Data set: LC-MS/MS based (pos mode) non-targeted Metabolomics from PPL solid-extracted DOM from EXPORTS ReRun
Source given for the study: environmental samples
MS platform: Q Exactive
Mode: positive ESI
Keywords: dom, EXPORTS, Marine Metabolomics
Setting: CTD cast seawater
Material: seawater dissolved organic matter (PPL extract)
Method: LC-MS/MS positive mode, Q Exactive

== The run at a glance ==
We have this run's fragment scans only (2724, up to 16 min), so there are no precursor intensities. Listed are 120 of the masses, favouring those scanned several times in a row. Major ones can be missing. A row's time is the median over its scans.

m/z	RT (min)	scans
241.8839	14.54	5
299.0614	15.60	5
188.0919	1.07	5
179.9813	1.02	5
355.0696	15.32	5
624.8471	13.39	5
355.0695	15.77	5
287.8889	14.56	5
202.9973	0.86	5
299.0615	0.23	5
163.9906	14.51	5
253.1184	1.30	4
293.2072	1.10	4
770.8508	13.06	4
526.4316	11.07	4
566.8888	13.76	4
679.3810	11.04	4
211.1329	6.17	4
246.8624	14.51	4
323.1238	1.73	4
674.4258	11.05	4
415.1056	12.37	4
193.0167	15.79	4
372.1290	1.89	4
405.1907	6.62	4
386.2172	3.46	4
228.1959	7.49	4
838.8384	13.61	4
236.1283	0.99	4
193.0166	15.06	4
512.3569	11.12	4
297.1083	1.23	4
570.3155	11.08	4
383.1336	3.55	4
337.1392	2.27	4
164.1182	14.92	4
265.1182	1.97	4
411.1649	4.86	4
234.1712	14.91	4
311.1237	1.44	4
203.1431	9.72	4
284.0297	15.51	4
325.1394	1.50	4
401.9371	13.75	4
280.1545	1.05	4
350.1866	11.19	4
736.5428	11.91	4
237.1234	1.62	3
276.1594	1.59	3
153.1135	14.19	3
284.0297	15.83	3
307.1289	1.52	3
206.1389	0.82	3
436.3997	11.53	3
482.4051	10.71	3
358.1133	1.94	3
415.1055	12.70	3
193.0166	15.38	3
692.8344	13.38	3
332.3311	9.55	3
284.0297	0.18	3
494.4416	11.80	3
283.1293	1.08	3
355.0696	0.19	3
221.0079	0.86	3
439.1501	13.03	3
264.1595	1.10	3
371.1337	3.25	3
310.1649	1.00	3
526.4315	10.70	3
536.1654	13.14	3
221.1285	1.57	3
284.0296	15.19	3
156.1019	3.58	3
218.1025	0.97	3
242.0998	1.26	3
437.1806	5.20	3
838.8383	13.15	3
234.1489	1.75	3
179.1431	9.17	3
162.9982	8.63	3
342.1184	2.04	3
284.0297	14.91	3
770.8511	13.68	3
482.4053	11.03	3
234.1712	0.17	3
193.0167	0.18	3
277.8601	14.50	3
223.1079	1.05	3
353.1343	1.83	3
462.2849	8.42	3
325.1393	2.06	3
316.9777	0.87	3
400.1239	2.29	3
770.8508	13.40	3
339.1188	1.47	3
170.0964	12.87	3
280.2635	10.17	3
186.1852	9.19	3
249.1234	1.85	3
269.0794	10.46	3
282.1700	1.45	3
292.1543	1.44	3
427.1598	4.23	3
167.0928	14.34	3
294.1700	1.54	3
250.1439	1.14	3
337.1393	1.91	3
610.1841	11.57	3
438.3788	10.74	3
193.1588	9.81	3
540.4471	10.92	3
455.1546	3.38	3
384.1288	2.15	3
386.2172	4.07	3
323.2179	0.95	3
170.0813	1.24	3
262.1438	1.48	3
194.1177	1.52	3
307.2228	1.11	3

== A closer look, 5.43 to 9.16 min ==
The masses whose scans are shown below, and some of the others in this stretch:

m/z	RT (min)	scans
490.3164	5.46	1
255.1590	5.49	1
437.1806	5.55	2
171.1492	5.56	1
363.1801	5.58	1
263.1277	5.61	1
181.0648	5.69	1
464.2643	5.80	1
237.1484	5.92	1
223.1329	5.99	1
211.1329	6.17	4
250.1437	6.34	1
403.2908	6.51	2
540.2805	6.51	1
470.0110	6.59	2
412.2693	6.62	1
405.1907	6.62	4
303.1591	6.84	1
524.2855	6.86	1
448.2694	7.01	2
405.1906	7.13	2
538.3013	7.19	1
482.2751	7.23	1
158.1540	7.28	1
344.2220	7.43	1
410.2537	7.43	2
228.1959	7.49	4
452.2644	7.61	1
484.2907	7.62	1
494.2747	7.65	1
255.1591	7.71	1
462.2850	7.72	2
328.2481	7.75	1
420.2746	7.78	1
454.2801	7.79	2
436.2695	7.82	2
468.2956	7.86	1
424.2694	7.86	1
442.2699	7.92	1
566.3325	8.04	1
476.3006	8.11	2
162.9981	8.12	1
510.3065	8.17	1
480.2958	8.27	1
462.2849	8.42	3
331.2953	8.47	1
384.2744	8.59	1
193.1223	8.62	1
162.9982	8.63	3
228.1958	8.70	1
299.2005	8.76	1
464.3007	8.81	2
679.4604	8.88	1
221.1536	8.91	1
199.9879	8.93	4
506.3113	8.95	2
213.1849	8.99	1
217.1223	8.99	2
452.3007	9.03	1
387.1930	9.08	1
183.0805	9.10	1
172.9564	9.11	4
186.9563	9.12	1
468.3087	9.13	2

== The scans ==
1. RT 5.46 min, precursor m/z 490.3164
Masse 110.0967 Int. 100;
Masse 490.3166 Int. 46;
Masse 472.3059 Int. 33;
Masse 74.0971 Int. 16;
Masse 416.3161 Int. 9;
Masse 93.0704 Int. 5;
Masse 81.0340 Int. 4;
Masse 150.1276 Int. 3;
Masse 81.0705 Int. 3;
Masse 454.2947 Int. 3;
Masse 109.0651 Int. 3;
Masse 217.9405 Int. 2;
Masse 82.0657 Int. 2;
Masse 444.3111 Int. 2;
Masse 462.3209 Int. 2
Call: Composition C28H44NO6+; not identified further. (p = 1.00).
Peak formulas, by exact mass: 74.0971 C4H12N+; 93.0704 C7H9+; 110.0967 C7H12N+; 416.3161 C26H42NO3+ loss of C2H2O3; 472.3059 C28H42NO5+ loss of H2O; 490.3166 precursor

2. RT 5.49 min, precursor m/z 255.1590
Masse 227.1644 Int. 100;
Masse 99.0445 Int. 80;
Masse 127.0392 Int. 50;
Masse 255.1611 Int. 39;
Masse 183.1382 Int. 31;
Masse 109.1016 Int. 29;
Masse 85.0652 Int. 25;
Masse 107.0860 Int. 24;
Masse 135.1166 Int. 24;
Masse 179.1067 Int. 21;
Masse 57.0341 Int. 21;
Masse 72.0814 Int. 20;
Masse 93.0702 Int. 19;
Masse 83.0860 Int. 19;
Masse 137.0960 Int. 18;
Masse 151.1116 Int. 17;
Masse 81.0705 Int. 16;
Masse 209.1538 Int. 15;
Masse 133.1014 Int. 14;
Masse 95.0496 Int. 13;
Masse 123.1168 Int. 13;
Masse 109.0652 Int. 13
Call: Tentative composition C14H23O4+. (p = 0.89).
Peak formulas, by exact mass: 57.0341 C3H5O+ loss of C11H18O3; 81.0705 C6H9+ loss of C8H14O4; 83.0860 C6H11+ loss of C8H12O4; 85.0652 C5H9O+ loss of C9H14O3; 93.0702 C7H9+ loss of C7H14O4; 95.0496 C6H7O+ loss of C8H16O3; 99.0445 C5H7O2+ loss of C9H16O2; 107.0860 C8H11+ loss of C6H12O4; 109.0652 C7H9O+ loss of C7H14O3; 109.1016 C8H13+ loss of C6H10O4; 123.1168 C9H15+ loss of C5H8O4; 127.0392 C6H7O3+ loss of C8H16O; 133.1014 C10H13+ loss of C4H10O4; 135.1166 C10H15+ loss of C4H8O4; 137.0960 C9H13O+ loss of C5H10O3; 151.1116 C10H15O+ loss of C4H8O3; 179.1067 C11H15O2+ loss of C3H8O2; 183.1382 C11H19O2+ loss of C3H4O2; 209.1538 C13H21O2+ loss of CH2O2; 227.1644 C13H23O3+ loss of CO; 255.1611 precursor

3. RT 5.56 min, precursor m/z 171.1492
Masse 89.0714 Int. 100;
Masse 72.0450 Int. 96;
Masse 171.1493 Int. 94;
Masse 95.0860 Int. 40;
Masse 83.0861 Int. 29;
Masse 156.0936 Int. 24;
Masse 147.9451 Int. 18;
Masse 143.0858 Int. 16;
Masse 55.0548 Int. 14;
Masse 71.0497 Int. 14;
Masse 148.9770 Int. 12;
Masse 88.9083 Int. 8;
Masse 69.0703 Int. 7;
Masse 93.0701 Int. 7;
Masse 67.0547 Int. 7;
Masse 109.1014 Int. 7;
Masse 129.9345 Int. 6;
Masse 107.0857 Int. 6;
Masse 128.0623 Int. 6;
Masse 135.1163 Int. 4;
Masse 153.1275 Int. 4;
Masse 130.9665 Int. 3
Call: C9H19N2O+; most likely C9H18N2O as [M+H]+. No structure assigned. (p = 0.98).
Peak formulas, by exact mass: 55.0548 C4H7+ loss of C5H12N2O; 67.0547 C5H7+ loss of C4H12N2O; 69.0703 C5H9+ loss of C4H10N2O; 71.0497 C4H7O+ loss of C5H12N2; 72.0450 C3H6NO+ loss of C6H13N; 83.0861 C6H11+ loss of C3H8N2O; 89.0714 C3H9N2O+ loss of C6H10; 93.0701 C7H9+; 95.0860 C7H11+ loss of C2H8N2O; 107.0857 C8H11+; 109.1014 C8H13+ loss of CH6N2O; 171.1493 precursor

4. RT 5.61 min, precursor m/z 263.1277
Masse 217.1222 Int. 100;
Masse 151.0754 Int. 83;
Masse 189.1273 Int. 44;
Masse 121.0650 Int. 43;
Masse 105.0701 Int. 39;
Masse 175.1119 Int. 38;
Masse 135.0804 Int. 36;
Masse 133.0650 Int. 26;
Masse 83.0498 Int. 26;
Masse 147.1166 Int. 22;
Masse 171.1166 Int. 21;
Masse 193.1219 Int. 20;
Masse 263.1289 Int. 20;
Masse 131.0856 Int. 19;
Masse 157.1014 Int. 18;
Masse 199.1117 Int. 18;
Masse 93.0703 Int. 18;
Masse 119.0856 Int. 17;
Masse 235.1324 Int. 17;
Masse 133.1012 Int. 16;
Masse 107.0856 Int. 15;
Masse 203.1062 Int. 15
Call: Composition C15H19O4+; not identified further. (p = 1.00).
Peak formulas, by exact mass: 83.0498 C5H7O+ loss of C10H12O3; 93.0703 C7H9+ loss of C8H10O4; 105.0701 C8H9+ loss of C7H10O4; 107.0856 C8H11+ loss of C7H8O4; 119.0856 C9H11+ loss of C6H8O4; 121.0650 C8H9O+ loss of C7H10O3; 131.0856 C10H11+ loss of C5H8O4; 133.0650 C9H9O+ loss of C6H10O3; 133.1012 C10H13+ loss of C5H6O4; 135.0804 C9H11O+ loss of C6H8O3; 147.1166 C11H15+ loss of C4H4O4; 151.0754 C9H11O2+ loss of C6H8O2; 157.1014 C12H13+ loss of C3H6O4; 171.1166 C13H15+ loss of C2H4O4; 175.1119 C12H15O+ loss of C3H4O3; 189.1273 C13H17O+ loss of C2H2O3; 193.1219 C12H17O2+ loss of C3H2O2; 199.1117 C14H15O+ loss of CH2O2 + H2O; 217.1222 C14H17O2+ loss of CH2O2; 263.1289 precursor

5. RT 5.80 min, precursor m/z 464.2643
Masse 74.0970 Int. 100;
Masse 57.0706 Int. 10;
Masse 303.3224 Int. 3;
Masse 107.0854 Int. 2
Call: Small ions: 74.0970 C4H12N+. Candidate ion formulas, none certain: C25H38NO7+ 0.53.

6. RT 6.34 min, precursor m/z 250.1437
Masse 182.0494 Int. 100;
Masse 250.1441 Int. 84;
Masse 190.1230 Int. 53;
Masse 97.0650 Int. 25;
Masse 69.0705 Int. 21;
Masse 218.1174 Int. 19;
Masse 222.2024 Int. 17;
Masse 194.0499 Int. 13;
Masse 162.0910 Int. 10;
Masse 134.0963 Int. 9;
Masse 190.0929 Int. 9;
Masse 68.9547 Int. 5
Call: Composition C14H20NO3+; not identified further.

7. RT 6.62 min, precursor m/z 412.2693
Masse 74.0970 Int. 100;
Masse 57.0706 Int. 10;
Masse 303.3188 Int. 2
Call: Composition C22H38NO6+; not identified further. This ion alone may not settle the call. (p = 0.96).
Peak formulas, by exact mass: 57.0706 C4H9+; 74.0970 C4H12N+

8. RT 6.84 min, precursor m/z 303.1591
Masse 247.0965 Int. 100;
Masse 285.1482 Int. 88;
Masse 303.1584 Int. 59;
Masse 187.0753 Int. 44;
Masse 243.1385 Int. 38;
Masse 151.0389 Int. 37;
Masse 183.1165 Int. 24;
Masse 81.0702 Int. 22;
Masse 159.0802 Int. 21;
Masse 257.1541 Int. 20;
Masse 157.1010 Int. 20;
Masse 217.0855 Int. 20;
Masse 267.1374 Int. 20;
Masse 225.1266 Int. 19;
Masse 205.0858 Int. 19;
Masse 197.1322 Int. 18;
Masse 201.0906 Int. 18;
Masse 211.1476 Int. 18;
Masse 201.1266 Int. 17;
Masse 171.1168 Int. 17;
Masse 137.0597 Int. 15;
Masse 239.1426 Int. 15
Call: Composition C18H23O4+; not identified further. (p = 1.00).
Peak formulas, by exact mass: 81.0702 C6H9+; 137.0597 C8H9O2+ loss of C10H14O2; 151.0389 C8H7O3+ loss of C10H16O; 157.1010 C12H13+ loss of C6H10O4; 159.0802 C11H11O+ loss of C7H12O3; 171.1168 C13H15+ loss of C5H8O4; 183.1165 C14H15+ loss of C4H8O4; 187.0753 C12H11O2+ loss of C6H12O2; 197.1322 C15H17+ loss of C3H6O4; 201.0906 C13H13O2+ loss of C5H10O2; 205.0858 C12H13O3+ loss of C6H10O; 217.0855 C13H13O3+ loss of C5H10O; 243.1385 C16H19O2+ loss of C2H4O2; 247.0965 C14H15O4+ loss of C4H8; 257.1541 C17H21O2+ loss of CH2O2; 303.1584 precursor

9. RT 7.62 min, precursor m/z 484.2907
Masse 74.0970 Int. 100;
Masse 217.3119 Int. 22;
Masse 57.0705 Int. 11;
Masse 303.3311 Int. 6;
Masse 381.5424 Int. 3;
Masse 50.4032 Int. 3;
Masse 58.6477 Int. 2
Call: Tentative composition C25H42NO8+. A better scan would help confirm this. (p = 0.70).
Peak formulas, by exact mass: 57.0705 C4H9+; 74.0970 C4H12N+

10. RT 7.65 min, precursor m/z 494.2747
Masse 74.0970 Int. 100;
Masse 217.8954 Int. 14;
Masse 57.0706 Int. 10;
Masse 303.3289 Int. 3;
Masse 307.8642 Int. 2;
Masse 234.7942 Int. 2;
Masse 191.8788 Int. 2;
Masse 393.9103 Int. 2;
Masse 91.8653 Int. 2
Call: Tentative composition C26H40NO8+. A better scan would help confirm this. (p = 0.72).
Peak formulas, by exact mass: 57.0706 C4H9+; 74.0970 C4H12N+

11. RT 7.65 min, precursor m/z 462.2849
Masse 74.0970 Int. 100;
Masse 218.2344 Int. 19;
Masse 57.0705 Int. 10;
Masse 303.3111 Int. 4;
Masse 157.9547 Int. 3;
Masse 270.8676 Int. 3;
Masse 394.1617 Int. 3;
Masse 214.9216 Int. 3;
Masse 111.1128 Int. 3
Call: Tentative composition C26H40NO6+. A better scan would help confirm this. (p = 0.73).
Peak formulas, by exact mass: 57.0705 C4H9+; 74.0970 C4H12N+

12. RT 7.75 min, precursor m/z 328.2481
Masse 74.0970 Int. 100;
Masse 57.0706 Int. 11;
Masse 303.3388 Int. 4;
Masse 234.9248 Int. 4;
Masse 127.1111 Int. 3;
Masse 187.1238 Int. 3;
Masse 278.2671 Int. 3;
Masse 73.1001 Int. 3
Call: Composition C18H34NO4+; not identified further. (p = 0.94).
Peak formulas, by exact mass: 57.0706 C4H9+; 74.0970 C4H12N+

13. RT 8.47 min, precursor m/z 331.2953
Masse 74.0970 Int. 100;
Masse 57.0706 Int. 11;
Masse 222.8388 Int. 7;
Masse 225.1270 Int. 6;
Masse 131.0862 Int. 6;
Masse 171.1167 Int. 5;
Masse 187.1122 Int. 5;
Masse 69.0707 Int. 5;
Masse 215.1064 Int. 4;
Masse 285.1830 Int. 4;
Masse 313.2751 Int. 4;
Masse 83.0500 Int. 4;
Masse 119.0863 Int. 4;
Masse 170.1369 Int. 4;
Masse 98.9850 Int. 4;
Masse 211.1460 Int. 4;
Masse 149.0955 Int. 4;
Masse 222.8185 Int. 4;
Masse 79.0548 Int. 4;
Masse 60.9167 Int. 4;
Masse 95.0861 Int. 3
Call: Composition C18H39N2O3+; not identified further. This ion alone may not settle the call. (p = 0.95).
Peak formulas, by exact mass: 57.0706 C4H9+; 69.0707 C5H9+; 74.0970 C4H12N+; 83.0500 C5H7O+; 119.0863 C9H11+; 131.0862 C10H11+; 171.1167 C13H15+

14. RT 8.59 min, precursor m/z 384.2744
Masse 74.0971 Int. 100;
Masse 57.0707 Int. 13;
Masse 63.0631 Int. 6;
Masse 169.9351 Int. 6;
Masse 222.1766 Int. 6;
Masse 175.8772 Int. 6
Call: Composition C21H38NO5+; not identified further. (p = 0.94).
Peak formulas, by exact mass: 57.0707 C4H9+; 74.0971 C4H12N+

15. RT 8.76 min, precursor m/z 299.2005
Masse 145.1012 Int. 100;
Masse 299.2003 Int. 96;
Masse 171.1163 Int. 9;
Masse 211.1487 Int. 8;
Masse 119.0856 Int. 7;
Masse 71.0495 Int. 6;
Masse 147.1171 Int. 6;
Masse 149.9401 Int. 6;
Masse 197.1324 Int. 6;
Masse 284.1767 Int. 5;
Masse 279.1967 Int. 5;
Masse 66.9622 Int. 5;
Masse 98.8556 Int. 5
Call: Composition C20H27O2+; not identified further. (p = 1.00).
Peak formulas, by exact mass: 71.0495 C4H7O+; 119.0856 C9H11+ loss of C11H16O2; 145.1012 C11H13+ loss of C9H14O2; 147.1171 C11H15+ loss of C9H12O2; 197.1324 C15H17+ loss of C5H10O2; 211.1487 C16H19+ loss of C4H8O2; 299.2003 precursor

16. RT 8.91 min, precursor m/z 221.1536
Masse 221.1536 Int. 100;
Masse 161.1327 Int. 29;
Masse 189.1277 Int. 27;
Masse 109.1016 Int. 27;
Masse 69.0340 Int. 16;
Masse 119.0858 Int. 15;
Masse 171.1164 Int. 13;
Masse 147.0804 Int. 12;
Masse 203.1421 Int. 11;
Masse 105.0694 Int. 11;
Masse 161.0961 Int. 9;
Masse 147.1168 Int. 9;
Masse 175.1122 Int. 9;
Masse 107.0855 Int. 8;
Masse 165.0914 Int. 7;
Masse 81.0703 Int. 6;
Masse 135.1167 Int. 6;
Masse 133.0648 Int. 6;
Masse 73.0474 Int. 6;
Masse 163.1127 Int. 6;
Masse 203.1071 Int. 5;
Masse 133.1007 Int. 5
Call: Composition C14H21O2+; not identified further. (p = 1.00).
Peak formulas, by exact mass: 69.0340 C4H5O+ loss of C10H16O; 81.0703 C6H9+ loss of C8H12O2; 105.0694 C8H9+ loss of C6H12O2; 107.0855 C8H11+ loss of C6H10O2; 109.1016 C8H13+ loss of C6H8O2; 119.0858 C9H11+ loss of C5H10O2; 133.0648 C9H9O+ loss of C5H12O; 133.1007 C10H13+ loss of C4H8O2; 135.1167 C10H15+ loss of C4H6O2; 147.0804 C10H11O+ loss of C4H10O; 147.1168 C11H15+ loss of C3H6O2; 161.0961 C11H13O+ loss of C3H8O; 161.1327 C12H17+ loss of C2H4O2; 163.1127 C11H15O+ loss of C3H6O; 165.0914 C10H13O2+ loss of C4H8; 171.1164 C13H15+; 175.1122 C12H15O+ loss of C2H6O; 189.1277 C13H17O+ loss of CH4O; 221.1536 precursor

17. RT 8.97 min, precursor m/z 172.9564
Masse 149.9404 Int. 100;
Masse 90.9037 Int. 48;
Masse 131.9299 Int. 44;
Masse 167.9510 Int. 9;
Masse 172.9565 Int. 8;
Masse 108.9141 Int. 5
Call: Likely inorganic or metal-containing ion. (p = 0.80)

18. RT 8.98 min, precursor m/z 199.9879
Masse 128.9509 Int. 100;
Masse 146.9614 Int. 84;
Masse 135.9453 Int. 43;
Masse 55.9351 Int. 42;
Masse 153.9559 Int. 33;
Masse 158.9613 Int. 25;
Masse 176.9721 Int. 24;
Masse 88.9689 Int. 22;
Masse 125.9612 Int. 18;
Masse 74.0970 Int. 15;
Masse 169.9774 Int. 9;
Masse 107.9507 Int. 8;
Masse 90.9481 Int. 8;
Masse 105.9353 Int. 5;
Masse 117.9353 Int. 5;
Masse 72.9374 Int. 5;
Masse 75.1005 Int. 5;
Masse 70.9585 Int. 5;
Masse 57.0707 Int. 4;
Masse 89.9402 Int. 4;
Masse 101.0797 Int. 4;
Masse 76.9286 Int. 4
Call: Likely inorganic or metal-containing ion. (p = 0.80)

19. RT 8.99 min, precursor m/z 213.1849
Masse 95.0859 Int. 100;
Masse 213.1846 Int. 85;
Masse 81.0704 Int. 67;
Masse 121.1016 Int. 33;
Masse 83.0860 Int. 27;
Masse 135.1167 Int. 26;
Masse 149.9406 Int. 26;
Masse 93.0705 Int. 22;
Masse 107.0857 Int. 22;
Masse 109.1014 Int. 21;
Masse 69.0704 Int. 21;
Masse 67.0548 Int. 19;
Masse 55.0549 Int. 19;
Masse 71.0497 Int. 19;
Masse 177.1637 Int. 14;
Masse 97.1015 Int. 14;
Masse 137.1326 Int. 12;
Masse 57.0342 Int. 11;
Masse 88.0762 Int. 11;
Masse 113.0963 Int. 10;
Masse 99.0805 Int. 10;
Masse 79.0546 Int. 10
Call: C13H25O2+; most likely C13H24O2 as [M+H]+. No structure assigned. (p = 0.90).
Peak formulas, by exact mass: 55.0549 C4H7+ loss of C9H18O2; 57.0342 C3H5O+ loss of C10H20O; 67.0548 C5H7+ loss of C8H18O2; 69.0704 C5H9+ loss of C8H16O2; 71.0497 C4H7O+ loss of C9H18O; 79.0546 C6H7+; 81.0704 C6H9+ loss of C7H16O2; 83.0860 C6H11+ loss of C7H14O2; 93.0705 C7H9+; 95.0859 C7H11+ loss of C6H14O2; 97.1015 C7H13+ loss of C6H12O2; 99.0805 C6H11O+ loss of C7H14O; 107.0857 C8H11+; 109.1014 C8H13+ loss of C5H12O2; 113.0963 C7H13O+ loss of C6H12O; 135.1167 C10H15+; 137.1326 C10H17+ loss of C3H8O2; 177.1637 C13H21+ loss of 2 H2O; 213.1846 precursor

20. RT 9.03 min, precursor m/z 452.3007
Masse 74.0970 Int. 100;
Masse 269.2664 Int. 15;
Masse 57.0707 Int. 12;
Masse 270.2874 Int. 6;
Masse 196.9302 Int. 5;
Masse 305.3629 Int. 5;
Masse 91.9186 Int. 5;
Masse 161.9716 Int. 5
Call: Tentative composition C25H42NO6+. A better scan would help confirm this. (p = 0.84).
Peak formulas, by exact mass: 57.0707 C4H9+; 74.0970 C4H12N+

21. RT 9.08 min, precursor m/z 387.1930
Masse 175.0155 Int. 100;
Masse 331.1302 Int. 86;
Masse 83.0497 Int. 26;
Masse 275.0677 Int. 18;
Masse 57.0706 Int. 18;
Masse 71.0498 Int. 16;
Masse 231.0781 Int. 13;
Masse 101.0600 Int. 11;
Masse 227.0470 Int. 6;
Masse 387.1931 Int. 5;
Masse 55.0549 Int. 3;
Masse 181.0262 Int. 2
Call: Tentative composition C21H27N2O5+. (p = 0.75).
Peak formulas, by exact mass: 57.0706 C4H9+; 71.0498 C4H7O+; 83.0497 C5H7O+; 101.0600 C5H9O2+; 275.0677 C13H11N2O5+ loss of C8H16; 331.1302 C17H19N2O5+ loss of C4H8; 387.1931 precursor

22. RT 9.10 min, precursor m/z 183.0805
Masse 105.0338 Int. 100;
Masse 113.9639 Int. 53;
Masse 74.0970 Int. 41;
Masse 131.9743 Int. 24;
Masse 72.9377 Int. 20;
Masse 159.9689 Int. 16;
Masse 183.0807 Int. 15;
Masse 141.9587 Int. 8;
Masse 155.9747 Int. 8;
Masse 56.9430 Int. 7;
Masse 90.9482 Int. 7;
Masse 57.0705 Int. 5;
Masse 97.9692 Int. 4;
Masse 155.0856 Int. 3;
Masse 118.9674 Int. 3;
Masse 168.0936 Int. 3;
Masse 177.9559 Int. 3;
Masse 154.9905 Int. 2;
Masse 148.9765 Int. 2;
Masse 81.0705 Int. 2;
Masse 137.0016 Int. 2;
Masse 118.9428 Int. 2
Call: Composition C13H11O+; not identified further. A better scan would help confirm this. Much of the strong signal is not assigned to this ion.

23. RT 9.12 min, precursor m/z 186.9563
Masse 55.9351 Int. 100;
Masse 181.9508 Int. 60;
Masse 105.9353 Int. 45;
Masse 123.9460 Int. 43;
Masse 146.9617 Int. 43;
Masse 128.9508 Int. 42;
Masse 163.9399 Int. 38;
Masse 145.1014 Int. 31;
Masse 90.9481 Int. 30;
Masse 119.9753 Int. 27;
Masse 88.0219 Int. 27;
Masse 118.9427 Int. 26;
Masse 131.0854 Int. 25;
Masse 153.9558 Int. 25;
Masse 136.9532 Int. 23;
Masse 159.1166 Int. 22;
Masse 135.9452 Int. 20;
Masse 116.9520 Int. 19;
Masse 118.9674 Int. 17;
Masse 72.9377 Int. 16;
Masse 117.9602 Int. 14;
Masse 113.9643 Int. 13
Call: Likely inorganic or metal-containing ion. (p = 0.80)

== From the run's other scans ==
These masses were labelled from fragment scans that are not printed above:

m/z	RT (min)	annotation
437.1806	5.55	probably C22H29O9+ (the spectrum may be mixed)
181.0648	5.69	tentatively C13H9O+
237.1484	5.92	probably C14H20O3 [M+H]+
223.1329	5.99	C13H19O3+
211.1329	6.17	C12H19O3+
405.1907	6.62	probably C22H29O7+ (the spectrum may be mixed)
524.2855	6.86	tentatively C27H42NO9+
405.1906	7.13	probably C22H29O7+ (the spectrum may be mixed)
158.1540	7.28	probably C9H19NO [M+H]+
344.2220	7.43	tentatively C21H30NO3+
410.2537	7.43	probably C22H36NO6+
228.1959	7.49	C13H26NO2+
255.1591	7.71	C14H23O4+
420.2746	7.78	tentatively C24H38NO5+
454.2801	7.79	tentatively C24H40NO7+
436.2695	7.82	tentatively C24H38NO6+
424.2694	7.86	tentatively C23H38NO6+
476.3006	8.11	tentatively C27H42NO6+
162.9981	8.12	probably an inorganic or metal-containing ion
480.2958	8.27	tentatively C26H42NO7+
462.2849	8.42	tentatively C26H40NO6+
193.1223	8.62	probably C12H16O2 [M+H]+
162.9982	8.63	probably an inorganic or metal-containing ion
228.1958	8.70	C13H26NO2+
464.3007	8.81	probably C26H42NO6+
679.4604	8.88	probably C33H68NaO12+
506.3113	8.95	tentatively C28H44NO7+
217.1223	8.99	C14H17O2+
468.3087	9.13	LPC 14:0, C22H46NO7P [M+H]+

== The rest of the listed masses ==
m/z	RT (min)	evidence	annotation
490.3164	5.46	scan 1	C28H44NO6+
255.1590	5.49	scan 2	tentatively C14H23O4+
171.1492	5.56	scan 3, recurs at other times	probably C9H18N2O [M+H]+ (perhaps background, or a peak's tail)
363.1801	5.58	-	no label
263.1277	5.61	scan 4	C15H19O4+
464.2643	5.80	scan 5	no label
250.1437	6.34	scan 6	probably C14H20NO3+
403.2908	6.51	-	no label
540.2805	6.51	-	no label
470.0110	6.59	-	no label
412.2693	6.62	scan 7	probably C22H38NO6+
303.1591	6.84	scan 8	C18H23O4+
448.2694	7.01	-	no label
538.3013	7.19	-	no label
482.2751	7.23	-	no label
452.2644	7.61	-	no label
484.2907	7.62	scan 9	tentatively C25H42NO8+
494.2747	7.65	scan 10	tentatively C26H40NO8+
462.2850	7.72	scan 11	tentatively C26H40NO6+
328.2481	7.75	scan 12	C18H34NO4+
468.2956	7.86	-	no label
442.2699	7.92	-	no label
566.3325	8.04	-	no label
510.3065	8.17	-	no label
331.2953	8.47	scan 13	probably C18H39N2O3+
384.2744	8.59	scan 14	C21H38NO5+
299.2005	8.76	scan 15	C20H27O2+
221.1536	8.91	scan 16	C14H21O2+
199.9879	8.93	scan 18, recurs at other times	probably an inorganic or metal-containing ion (perhaps background, or a peak's tail)
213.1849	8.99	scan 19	probably C13H24O2 [M+H]+
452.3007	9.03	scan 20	tentatively C25H42NO6+
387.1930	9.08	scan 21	tentatively C21H27N2O5+
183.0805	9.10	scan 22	probably C13H11O+ (the spectrum may be mixed)
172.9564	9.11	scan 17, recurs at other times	probably an inorganic or metal-containing ion (perhaps background, or a peak's tail)
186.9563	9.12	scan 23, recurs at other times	probably an inorganic or metal-containing ion (perhaps background, or a peak's tail)